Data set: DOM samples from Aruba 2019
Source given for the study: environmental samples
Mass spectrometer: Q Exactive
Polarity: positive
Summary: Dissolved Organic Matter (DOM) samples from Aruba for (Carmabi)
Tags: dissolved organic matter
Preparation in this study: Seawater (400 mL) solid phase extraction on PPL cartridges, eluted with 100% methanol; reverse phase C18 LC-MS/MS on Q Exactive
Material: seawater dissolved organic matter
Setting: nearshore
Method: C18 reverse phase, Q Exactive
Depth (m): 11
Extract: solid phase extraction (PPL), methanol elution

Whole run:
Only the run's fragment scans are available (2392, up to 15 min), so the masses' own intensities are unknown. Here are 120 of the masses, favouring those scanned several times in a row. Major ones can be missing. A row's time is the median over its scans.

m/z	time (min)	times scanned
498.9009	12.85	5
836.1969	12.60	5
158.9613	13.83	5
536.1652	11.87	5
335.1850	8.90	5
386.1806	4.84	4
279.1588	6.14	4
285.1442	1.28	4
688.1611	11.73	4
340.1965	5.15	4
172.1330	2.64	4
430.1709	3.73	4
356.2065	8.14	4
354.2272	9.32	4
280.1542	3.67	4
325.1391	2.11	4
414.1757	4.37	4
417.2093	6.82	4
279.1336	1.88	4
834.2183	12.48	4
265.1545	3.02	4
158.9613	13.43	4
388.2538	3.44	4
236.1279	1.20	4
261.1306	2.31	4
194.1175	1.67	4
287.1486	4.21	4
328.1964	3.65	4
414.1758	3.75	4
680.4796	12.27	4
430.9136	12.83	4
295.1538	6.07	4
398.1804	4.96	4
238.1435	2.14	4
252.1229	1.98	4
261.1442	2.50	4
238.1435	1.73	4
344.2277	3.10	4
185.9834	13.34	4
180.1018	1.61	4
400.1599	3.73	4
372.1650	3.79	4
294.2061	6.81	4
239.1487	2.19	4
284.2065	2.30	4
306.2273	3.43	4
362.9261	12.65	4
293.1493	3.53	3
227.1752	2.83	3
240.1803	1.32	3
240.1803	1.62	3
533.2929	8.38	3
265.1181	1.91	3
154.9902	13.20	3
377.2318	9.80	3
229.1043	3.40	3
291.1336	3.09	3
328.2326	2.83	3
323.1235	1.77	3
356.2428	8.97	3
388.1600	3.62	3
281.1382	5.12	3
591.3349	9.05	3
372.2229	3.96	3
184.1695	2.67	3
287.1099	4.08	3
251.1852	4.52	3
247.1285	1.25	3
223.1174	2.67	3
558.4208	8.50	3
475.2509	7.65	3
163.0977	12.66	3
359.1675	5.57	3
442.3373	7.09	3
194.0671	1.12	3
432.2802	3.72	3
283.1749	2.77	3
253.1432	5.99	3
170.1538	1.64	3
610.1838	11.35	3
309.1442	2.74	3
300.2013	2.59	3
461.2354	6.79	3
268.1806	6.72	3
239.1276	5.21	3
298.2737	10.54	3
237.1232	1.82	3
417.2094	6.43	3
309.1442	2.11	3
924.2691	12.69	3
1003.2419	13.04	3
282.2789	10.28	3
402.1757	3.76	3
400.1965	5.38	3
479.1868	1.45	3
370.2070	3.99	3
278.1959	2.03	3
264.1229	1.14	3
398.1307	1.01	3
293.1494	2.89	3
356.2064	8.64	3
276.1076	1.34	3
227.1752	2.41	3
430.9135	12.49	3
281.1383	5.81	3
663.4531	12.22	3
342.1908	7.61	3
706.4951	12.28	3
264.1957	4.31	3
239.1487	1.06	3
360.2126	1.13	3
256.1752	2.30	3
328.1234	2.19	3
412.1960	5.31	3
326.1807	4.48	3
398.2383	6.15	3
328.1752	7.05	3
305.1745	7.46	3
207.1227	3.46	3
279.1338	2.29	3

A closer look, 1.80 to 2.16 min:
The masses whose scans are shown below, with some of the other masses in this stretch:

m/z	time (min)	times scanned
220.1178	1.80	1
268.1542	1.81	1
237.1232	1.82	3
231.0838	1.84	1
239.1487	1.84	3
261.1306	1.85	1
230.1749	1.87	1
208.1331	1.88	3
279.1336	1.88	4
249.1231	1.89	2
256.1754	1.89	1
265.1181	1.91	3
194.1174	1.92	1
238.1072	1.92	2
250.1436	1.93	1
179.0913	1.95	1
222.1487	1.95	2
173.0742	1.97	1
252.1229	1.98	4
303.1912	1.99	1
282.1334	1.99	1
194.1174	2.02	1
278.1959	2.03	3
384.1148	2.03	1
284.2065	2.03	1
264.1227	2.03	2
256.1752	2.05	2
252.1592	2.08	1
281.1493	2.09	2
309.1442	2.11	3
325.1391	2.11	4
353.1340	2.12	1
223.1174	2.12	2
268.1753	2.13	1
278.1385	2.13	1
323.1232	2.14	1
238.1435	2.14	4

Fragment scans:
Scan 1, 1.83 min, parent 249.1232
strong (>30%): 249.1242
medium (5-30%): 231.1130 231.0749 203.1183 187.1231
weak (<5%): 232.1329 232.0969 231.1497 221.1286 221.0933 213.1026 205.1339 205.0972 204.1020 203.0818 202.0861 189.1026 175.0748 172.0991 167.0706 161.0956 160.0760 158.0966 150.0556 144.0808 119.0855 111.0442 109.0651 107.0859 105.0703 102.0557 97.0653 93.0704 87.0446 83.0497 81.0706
Likely formula C13H16N2O3 ([M+H]+, ion C13H17N2O3+). (p = 0.87).
Peaks:
- 249.1242 C13H17N2O3+ (precursor)
- 232.0969 C13H14NO3+ loss of NH3
- 231.1130 C13H15N2O2+ loss of H2O
- 221.1286 C12H17N2O2+ loss of CO
- 221.0933 C11H13N2O3+ loss of C2H4
- 213.1026 C13H13N2O+ loss of 2 H2O
- 205.1339 C12H17N2O+ loss of CO2
- 205.0972 C11H13N2O2+ loss of C2H4O
- 204.1020 C12H14NO2+ loss of CH3NO
- 203.1183 C12H15N2O+ loss of CH2O2
- 203.0818 C11H11N2O2+ loss of C2H6O
- 202.0861 C12H12NO2+ loss of CH5NO
- 189.1026 C11H13N2O+ loss of C2H4O2
- 187.1231 C12H15N2+ loss of CH2O3
- 175.0748 C11H11O2+ loss of C2H6N2O
- 172.0991 C11H12N2+•
- 167.0706 C9H11O3+ loss of C4H6N2
- 161.0956 C11H13O+ loss of C2H4N2O2
- 160.0760 C10H10NO+ loss of C3H7NO2
- 158.0966 C11H12N+ loss of C2H5NO3
- 150.0556 C8H8NO2+ loss of C5H9NO
- 144.0808 C10H10N+
- 119.0855 C9H11+
- 111.0442 C6H7O2+
- 109.0651 C7H9O+
- 107.0859 C8H11+
- 105.0703 C8H9+
- 102.0557 C4H8NO2+
- 97.0653 C6H9O+
- 93.0704 C7H9+
- 87.0446 C4H7O2+
- 83.0497 C5H7O+
- 81.0706 C6H9+

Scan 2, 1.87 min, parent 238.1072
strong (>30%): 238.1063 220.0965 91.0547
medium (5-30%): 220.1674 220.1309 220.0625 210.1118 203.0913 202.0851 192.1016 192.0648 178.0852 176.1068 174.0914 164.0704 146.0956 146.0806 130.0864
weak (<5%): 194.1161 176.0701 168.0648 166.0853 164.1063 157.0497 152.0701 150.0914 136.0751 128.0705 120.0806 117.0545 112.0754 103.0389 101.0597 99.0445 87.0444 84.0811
Likely formula C12H15NO4 ([M+H]+, ion C12H16NO4+). (p = 0.99).
Peaks:
- 238.1063 C12H16NO4+ (precursor)
- 220.0965 C12H14NO3+ loss of H2O
- 210.1118 C11H16NO3+ loss of CO
- 192.1016 C11H14NO2+ loss of CH2O2
- 192.0648 C10H10NO3+ loss of C2H6O
- 176.1068 C11H14NO+ loss of CH2O3
- 174.0914 C11H12NO+ loss of CH2O2 + H2O
- 164.0704 C9H10NO2+ loss of C3H6O2
- 157.0497 C7H9O4+ loss of C5H7N
- 152.0701 C8H10NO2+ loss of C4H6O2
- 146.0806 C6H12NO3+ loss of C6H4O
- 130.0864 C6H12NO2+
- 99.0445 C5H7O2+
- 91.0547 C7H7+

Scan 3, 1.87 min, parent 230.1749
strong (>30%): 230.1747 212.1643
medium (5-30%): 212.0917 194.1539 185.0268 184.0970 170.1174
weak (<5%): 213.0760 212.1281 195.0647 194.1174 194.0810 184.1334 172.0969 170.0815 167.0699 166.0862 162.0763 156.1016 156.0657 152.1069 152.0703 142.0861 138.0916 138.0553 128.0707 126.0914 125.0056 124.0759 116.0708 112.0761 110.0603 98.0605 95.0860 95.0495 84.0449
Likely formula C12H23NO3 ([M+H]+, ion C12H24NO3+). (p = 0.89).
Peaks:
- 230.1747 C12H24NO3+ (precursor)
- 212.1643 C12H22NO2+ loss of H2O
- 194.1539 C12H20NO+ loss of 2 H2O
- 184.1334 C10H18NO2+ loss of C2H6O
- 172.0969 C8H14NO3+ loss of C4H10
- 170.1174 C9H16NO2+ loss of C3H8O
- 156.1016 C8H14NO2+ loss of C4H10O
- 152.1069 C9H14NO+
- 142.0861 C7H12NO2+ loss of C5H12O
- 128.0707 C6H10NO2+
- 126.0914 C7H12NO+
- 124.0759 C7H10NO+
- 116.0708 C5H10NO2+
- 112.0761 C6H10NO+
- 110.0603 C6H8NO+
- 98.0605 C5H8NO+
- 95.0860 C7H11+
- 95.0495 C6H7O+
- 84.0449 C4H6NO+

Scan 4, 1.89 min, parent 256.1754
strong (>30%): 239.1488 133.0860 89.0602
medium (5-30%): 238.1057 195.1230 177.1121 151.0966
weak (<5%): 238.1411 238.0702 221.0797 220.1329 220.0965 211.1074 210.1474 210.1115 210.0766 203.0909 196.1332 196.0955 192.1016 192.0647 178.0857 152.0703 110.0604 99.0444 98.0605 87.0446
Likely pentaethylene glycol, OCCOCCOCCOCCOCCO (C10H22O6, [M+NH4]+). (p = 0.89).
Peaks:
- 239.1488 C10H23O6+ loss of NH3
- 195.1230 C8H19O5+ (*OCCOCCOCCOCCO)
- 177.1121 C8H17O4+ (*CCOCCOCCOCCO)
- 151.0966 C6H15O4+ (*OCCOCCOCCO)
- 133.0860 C6H13O3+ (*CCOCCOCCO)
- 89.0602 C4H9O2+ (*CCOCCO)
Chance of each structure for C10H22O6 [M+NH4]+:
- pentaethylene glycol, OCCOCCOCCOCCOCCO: 0.89
- something else: 0.11

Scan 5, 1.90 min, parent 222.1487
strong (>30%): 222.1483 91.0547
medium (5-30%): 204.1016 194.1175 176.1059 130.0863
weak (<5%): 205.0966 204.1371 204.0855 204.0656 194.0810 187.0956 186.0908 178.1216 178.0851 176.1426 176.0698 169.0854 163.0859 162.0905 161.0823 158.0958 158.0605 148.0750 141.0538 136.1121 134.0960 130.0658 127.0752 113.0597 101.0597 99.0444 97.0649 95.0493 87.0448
Best ion formula, uncertain: C13H20NO2+. This spectrum alone may not be enough to confirm it. (p = 0.83).
Peaks:
- 222.1483 C13H20NO2+ (precursor)
- 194.1175 C11H16NO2+ loss of C2H4
- 158.0958 C11H12N+
- 148.0750 C9H10NO+ loss of C4H10O
- 136.1121 C9H14N+ loss of C4H6O2
- 130.0863 C6H12NO2+ loss of C7H8
- 91.0547 C7H7+
- 87.0448 C4H7O2+

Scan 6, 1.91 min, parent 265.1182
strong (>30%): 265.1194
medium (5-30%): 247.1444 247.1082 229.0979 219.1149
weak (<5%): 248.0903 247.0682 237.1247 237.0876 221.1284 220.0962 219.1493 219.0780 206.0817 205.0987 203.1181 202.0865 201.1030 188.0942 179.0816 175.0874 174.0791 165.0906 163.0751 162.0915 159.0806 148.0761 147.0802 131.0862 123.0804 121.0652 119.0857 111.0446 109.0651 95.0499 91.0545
Best ion formula, uncertain: C13H17N2O4+. (p = 0.75).
Peaks:
- 265.1194 C13H17N2O4+ (precursor)
- 247.1082 C13H15N2O3+ loss of H2O
- 237.1247 C12H17N2O3+ loss of CO
- 237.0876 C11H13N2O4+ loss of C2H4
- 229.0979 C13H13N2O2+ loss of 2 H2O
- 221.1284 C12H17N2O2+ loss of CO2
- 220.0962 C12H14NO3+ loss of CH3NO
- 206.0817 C11H12NO3+ loss of C2H5NO
- 203.1181 C12H15N2O+ loss of CH2O3
- 202.0865 C12H12NO2+ loss of CH5NO2
- 201.1030 C12H13N2O+ loss of CH2O2 + H2O
- 179.0816 C9H11N2O2+ loss of C4H6O2
- 175.0874 C10H11N2O+ loss of C3H6O3
- 159.0806 C11H11O+
- 147.0802 C10H11O+
- 131.0862 C10H11+
- 121.0652 C8H9O+
- 119.0857 C9H11+

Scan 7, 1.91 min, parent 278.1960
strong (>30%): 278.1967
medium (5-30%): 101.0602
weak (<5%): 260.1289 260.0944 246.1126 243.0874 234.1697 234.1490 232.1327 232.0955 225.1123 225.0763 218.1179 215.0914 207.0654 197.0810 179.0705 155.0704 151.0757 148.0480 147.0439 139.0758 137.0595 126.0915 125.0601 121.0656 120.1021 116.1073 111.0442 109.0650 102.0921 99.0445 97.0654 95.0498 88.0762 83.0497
Best ion formula, uncertain: C13H28NO5+. This spectrum alone may not be enough to confirm it. (p = 0.70).
Peaks:
- 278.1967 C13H28NO5+ (precursor)
- 234.1697 C11H24NO4+ loss of C2H4O
- 151.0757 C9H11O2+
- 139.0758 C8H11O2+
- 137.0595 C8H9O2+
- 125.0601 C7H9O2+
- 121.0656 C8H9O+
- 111.0442 C6H7O2+
- 109.0650 C7H9O+
- 101.0602 C5H9O2+
- 99.0445 C5H7O2+
- 97.0654 C6H9O+
- 95.0498 C6H7O+
- 83.0497 C5H7O+

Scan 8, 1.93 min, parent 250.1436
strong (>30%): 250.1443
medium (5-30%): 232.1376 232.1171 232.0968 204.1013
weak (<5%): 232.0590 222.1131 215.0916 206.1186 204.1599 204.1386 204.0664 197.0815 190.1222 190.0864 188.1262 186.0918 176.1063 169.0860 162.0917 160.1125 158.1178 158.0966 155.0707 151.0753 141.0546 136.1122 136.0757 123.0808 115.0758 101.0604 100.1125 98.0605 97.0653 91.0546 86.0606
Ion formula C14H20NO3+; adduct and structure open. (p = 0.93).
Peaks:
- 250.1443 C14H20NO3+ (precursor)
- 222.1131 C12H16NO3+ loss of C2H4
- 206.1186 C12H16NO2+ loss of C2H4O
- 204.1386 C13H18NO+ loss of CH2O2
- 204.1013 C12H14NO2+ loss of C2H6O
- 190.1222 C12H16NO+ loss of C2H4O2
- 190.0864 C11H12NO2+ loss of C3H8O
- 186.0918 C12H12NO+
- 176.1063 C11H14NO+ loss of C3H6O2
- 169.0860 C9H13O3+ loss of C5H7N
- 162.0917 C10H12NO+ loss of C4H8O2
- 160.1125 C11H14N+ loss of C3H6O3
- 158.1178 C8H16NO2+ loss of C6H4O
- 158.0966 C11H12N+ loss of C3H8O3
- 155.0707 C8H11O3+ loss of C6H9N
- 151.0753 C9H11O2+ loss of C5H9NO
- 141.0546 C7H9O3+
- 136.1122 C9H14N+
- 136.0757 C8H10NO+
- 123.0808 C8H11O+
- 115.0758 C6H11O2+
- 101.0604 C5H9O2+
- 100.1125 C6H14N+
- 98.0605 C5H8NO+
- 97.0653 C6H9O+
- 91.0546 C7H7+
- 86.0606 C4H8NO+

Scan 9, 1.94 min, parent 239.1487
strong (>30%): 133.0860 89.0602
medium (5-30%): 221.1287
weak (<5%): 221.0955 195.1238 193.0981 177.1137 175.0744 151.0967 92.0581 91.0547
Appears at about the same time as scan 4, and the two masses fit one molecule, C10H22O6, as [M+NH4]+ there and [M+H]+ here. Likely pentaethylene glycol, OCCOCCOCCOCCOCCO (C10H22O6, [M+H]+). (p = 0.82). Class: Organooxygen compounds.
Peaks:
- 133.0860 C6H13O3+ (*CCOCCOCCO)
- 91.0547 C7H7+
- 89.0602 C4H9O2+ (*CCOCCO)
Chance of each structure for C10H22O6 [M+H]+:
- pentaethylene glycol, OCCOCCOCCOCCOCCO: 0.82
- something else: 0.18

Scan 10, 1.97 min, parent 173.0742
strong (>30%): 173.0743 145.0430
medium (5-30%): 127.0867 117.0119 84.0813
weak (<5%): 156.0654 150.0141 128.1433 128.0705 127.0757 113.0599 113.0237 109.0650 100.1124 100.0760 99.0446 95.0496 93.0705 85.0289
Likely formula C7H12N2OS ([M+H]+, ion C7H13N2OS+). (p = 0.91).
Peaks:
- 173.0743 C7H13N2OS+ (precursor)
- 145.0430 C5H9N2OS+ loss of C2H4
- 127.0867 C6H11N2O+ loss of CH2S
- 117.0119 C3H5N2OS+ loss of C4H8
- 84.0813 C5H10N+ loss of C2H3NOS

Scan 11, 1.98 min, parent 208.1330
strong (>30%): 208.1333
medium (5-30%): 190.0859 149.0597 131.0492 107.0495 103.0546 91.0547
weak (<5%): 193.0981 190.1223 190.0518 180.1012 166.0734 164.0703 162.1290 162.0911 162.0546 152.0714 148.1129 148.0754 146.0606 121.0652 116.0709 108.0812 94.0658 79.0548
Ion formula C12H18NO2+; adduct and structure open. (p = 1.00).
Peaks:
- 208.1333 C12H18NO2+ (precursor)
- 190.1223 C12H16NO+ loss of H2O
- 162.0911 C10H12NO+ loss of C2H6O
- 149.0597 C9H9O2+ loss of C3H9N
- 131.0492 C9H7O+
- 116.0709 C5H10NO2+ loss of C7H8
- 107.0495 C7H7O+
- 103.0546 C8H7+
- 91.0547 C7H7+
- 79.0548 C6H7+

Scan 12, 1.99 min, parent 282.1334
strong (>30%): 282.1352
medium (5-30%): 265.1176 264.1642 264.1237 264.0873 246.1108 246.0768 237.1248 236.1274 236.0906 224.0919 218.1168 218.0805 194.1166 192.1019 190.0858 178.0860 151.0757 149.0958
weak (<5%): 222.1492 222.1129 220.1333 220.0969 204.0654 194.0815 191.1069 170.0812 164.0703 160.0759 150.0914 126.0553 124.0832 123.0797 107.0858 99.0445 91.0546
Likely formula C14H19NO5 ([M+H]+, ion C14H20NO5+). (p = 0.93).
Peaks:
- 282.1352 C14H20NO5+ (precursor)
- 264.1237 C14H18NO4+ loss of H2O
- 224.0919 C11H14NO4+ loss of C3H6O
- 222.1129 C12H16NO3+ loss of C2H4O2
- 220.1333 C13H18NO2+ loss of CH2O3
- 220.0969 C12H14NO3+ loss of C2H6O2
- 204.0654 C11H10NO3+
- 194.0815 C10H12NO3+ loss of C4H8O2
- 192.1019 C11H14NO2+ loss of C3H6O3
- 191.1069 C12H15O2+ loss of C2H5NO3
- 190.0858 C11H12NO2+ loss of C3H8O3
- 178.0860 C10H12NO2+
- 170.0812 C8H12NO3+
- 164.0703 C9H10NO2+
- 160.0759 C10H10NO+
- 151.0757 C9H11O2+
- 150.0914 C9H12NO+
- 149.0958 C10H13O+
- 126.0553 C6H8NO2+
- 123.0797 C8H11O+
- 107.0858 C8H11+
- 99.0445 C5H7O2+
- 91.0546 C7H7+

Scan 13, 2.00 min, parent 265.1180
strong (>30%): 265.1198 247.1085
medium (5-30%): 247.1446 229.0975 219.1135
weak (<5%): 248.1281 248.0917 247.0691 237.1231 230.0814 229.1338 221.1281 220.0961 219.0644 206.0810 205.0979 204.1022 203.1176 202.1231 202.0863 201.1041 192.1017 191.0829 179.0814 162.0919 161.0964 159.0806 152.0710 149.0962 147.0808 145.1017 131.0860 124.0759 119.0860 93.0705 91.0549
Ion formula C13H17N2O4+; adduct and structure open. (p = 0.99).
Peaks:
- 265.1198 C13H17N2O4+ (precursor)
- 248.0917 C13H14NO4+ loss of NH3
- 247.1085 C13H15N2O3+ loss of H2O
- 237.1231 C12H17N2O3+ loss of CO
- 230.0814 C13H12NO3+ loss of H2O + NH3
- 229.0975 C13H13N2O2+ loss of 2 H2O
- 221.1281 C12H17N2O2+ loss of CO2
- 219.1135 C12H15N2O2+ loss of CH2O2
- 206.0810 C11H12NO3+ loss of C2H5NO
- 205.0979 C11H13N2O2+ loss of C2H4O2
- 204.1022 C12H14NO2+ loss of CH3NO2
- 203.1176 C12H15N2O+ loss of CH2O3
- 202.0863 C12H12NO2+ loss of CH5NO2
- 192.1017 C11H14NO2+ loss of C2H3NO2
- 179.0814 C9H11N2O2+ loss of C4H6O2
- 162.0919 C10H12NO+
- 161.0964 C11H13O+
- 159.0806 C11H11O+
- 152.0710 C8H10NO2+
- 149.0962 C10H13O+
- 147.0808 C10H11O+
- 145.1017 C11H13+
- 131.0860 C10H11+
- 124.0759 C7H10NO+
- 119.0860 C9H11+
- 93.0705 C7H9+
- 91.0549 C7H7+

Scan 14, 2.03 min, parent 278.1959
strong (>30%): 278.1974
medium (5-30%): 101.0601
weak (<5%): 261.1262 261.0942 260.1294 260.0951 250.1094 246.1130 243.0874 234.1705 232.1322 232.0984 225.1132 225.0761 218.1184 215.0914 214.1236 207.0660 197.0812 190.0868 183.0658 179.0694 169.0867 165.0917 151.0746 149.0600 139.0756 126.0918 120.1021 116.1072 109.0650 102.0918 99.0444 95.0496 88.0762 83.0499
Best ion formula, uncertain: C13H28NO5+. This spectrum alone may not be enough to confirm it. (p = 0.70).
Peaks:
- 278.1974 C13H28NO5+ (precursor)
- 234.1705 C11H24NO4+ loss of C2H4O
- 165.0917 C10H13O2+
- 149.0600 C9H9O2+
- 139.0756 C8H11O2+
- 109.0650 C7H9O+
- 101.0601 C5H9O2+
- 99.0444 C5H7O2+
- 95.0496 C6H7O+
- 83.0499 C5H7O+

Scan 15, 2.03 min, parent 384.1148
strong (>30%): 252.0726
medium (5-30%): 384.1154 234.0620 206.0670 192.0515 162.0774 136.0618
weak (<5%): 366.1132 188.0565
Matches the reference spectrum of S-N6-succinyladenosine. Formula C14H17N5O8, ion [M+H]+, structure O=C(O)CC(Nc1ncnc2c1ncn2C1OC(CO)C(O)C1O)C(=O)O. Regioisomers cannot be ruled out by MS2.
Peaks:
- 384.1154 C14H18N5O8+ (precursor)
- 252.0726 C9H10N5O4+ (*n1cnc2c(NC(CC(=O)O)C(=O)O)ncnc21)
- 162.0774 C7H8N5+
- 136.0618 C5H6N5+ protonated adenine

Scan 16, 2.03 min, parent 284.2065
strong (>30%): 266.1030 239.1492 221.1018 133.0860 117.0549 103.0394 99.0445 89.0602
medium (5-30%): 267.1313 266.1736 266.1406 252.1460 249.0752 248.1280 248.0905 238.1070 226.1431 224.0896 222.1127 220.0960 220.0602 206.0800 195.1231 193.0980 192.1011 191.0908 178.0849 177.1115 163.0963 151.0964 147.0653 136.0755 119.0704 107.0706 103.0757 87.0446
Likely formula C12H26O6 ([M+NH4]+, ion C12H30NO6+). (p = 0.89).
Peaks:
- 239.1492 C10H23O6+ loss of C2H7N
- 195.1231 C8H19O5+ loss of C4H11NO
- 151.0964 C6H15O4+
- 147.0653 C6H11O4+
- 133.0860 C6H13O3+
- 119.0704 C5H11O3+
- 117.0549 C5H9O3+
- 107.0706 C4H11O3+
- 103.0757 C5H11O2+
- 103.0394 C4H7O3+
- 99.0445 C5H7O2+
- 89.0602 C4H9O2+
- 87.0446 C4H7O2+

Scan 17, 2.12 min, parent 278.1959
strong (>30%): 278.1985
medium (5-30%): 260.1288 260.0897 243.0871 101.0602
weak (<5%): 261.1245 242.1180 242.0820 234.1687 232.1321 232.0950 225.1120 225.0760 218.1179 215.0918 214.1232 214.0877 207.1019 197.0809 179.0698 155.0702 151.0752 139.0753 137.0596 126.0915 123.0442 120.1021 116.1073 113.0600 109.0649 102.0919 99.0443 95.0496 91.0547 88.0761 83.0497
Low-mass fragments fit 120.1021 C5H14NO2+, 116.1073 C6H14NO+, 102.0919 C5H12NO+, 101.0602 C5H9O2+, 91.0547 C7H7+, 88.0761 C4H10NO+.

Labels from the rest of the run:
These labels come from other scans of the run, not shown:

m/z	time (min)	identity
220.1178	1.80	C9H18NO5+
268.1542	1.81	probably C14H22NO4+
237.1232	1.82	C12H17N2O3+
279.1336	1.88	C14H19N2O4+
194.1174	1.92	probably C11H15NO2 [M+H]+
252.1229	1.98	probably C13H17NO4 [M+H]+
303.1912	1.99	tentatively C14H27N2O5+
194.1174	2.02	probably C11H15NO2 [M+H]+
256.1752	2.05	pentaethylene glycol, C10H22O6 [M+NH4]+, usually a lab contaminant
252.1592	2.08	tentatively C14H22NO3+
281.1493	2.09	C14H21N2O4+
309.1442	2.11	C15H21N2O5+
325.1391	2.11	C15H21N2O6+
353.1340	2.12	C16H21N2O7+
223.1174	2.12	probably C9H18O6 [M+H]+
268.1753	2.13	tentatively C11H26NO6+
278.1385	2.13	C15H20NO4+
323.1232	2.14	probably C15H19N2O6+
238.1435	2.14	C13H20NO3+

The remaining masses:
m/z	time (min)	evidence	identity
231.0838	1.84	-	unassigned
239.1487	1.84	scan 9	likely pentaethylene glycol, C10H22O6 [M+H]+, usually a lab contaminant
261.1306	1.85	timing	probably [M+Na]+ of the molecule that gives 239.1487 (likely pentaethylene glycol), usually a lab contaminant
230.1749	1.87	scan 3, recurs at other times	probably C12H23NO3 [M+H]+ (perhaps background, or a peak's tail)
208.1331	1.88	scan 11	C12H18NO2+
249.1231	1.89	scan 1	probably C13H16N2O3 [M+H]+
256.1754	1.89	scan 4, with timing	probably [M+NH4]+ of the molecule that gives 239.1487 (likely pentaethylene glycol), usually a lab contaminant
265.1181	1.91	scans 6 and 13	tentatively C13H17N2O4+
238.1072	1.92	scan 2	probably C12H15NO4 [M+H]+
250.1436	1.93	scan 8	C14H20NO3+
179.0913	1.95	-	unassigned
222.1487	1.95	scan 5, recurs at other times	tentatively C13H20NO2+ (perhaps background, or a peak's tail)
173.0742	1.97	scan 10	probably C7H12N2OS [M+H]+
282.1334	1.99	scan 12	probably C14H19NO5 [M+H]+
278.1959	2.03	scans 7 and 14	tentatively C13H28NO5+
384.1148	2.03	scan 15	putatively S-N6-succinyladenosine, C14H17N5O8 [M+H]+
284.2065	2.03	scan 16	probably C12H26O6 [M+NH4]+
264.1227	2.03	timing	probably [M+H-H2O]+ of the molecule that gives 282.1334 (C14H19NO5)

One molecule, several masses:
- At 1.84 min, 3 masses probably come from one molecule, likely pentaethylene glycol (C10H22O6), usually a lab contaminant: 239.1487 [M+H]+, 261.1306 [M+Na]+ and 256.1754 [M+NH4]+.
- At 1.99 min, 2 masses probably come from one molecule, C14H19NO5: 282.1334 [M+H]+ and 264.1227 [M+H-H2O]+.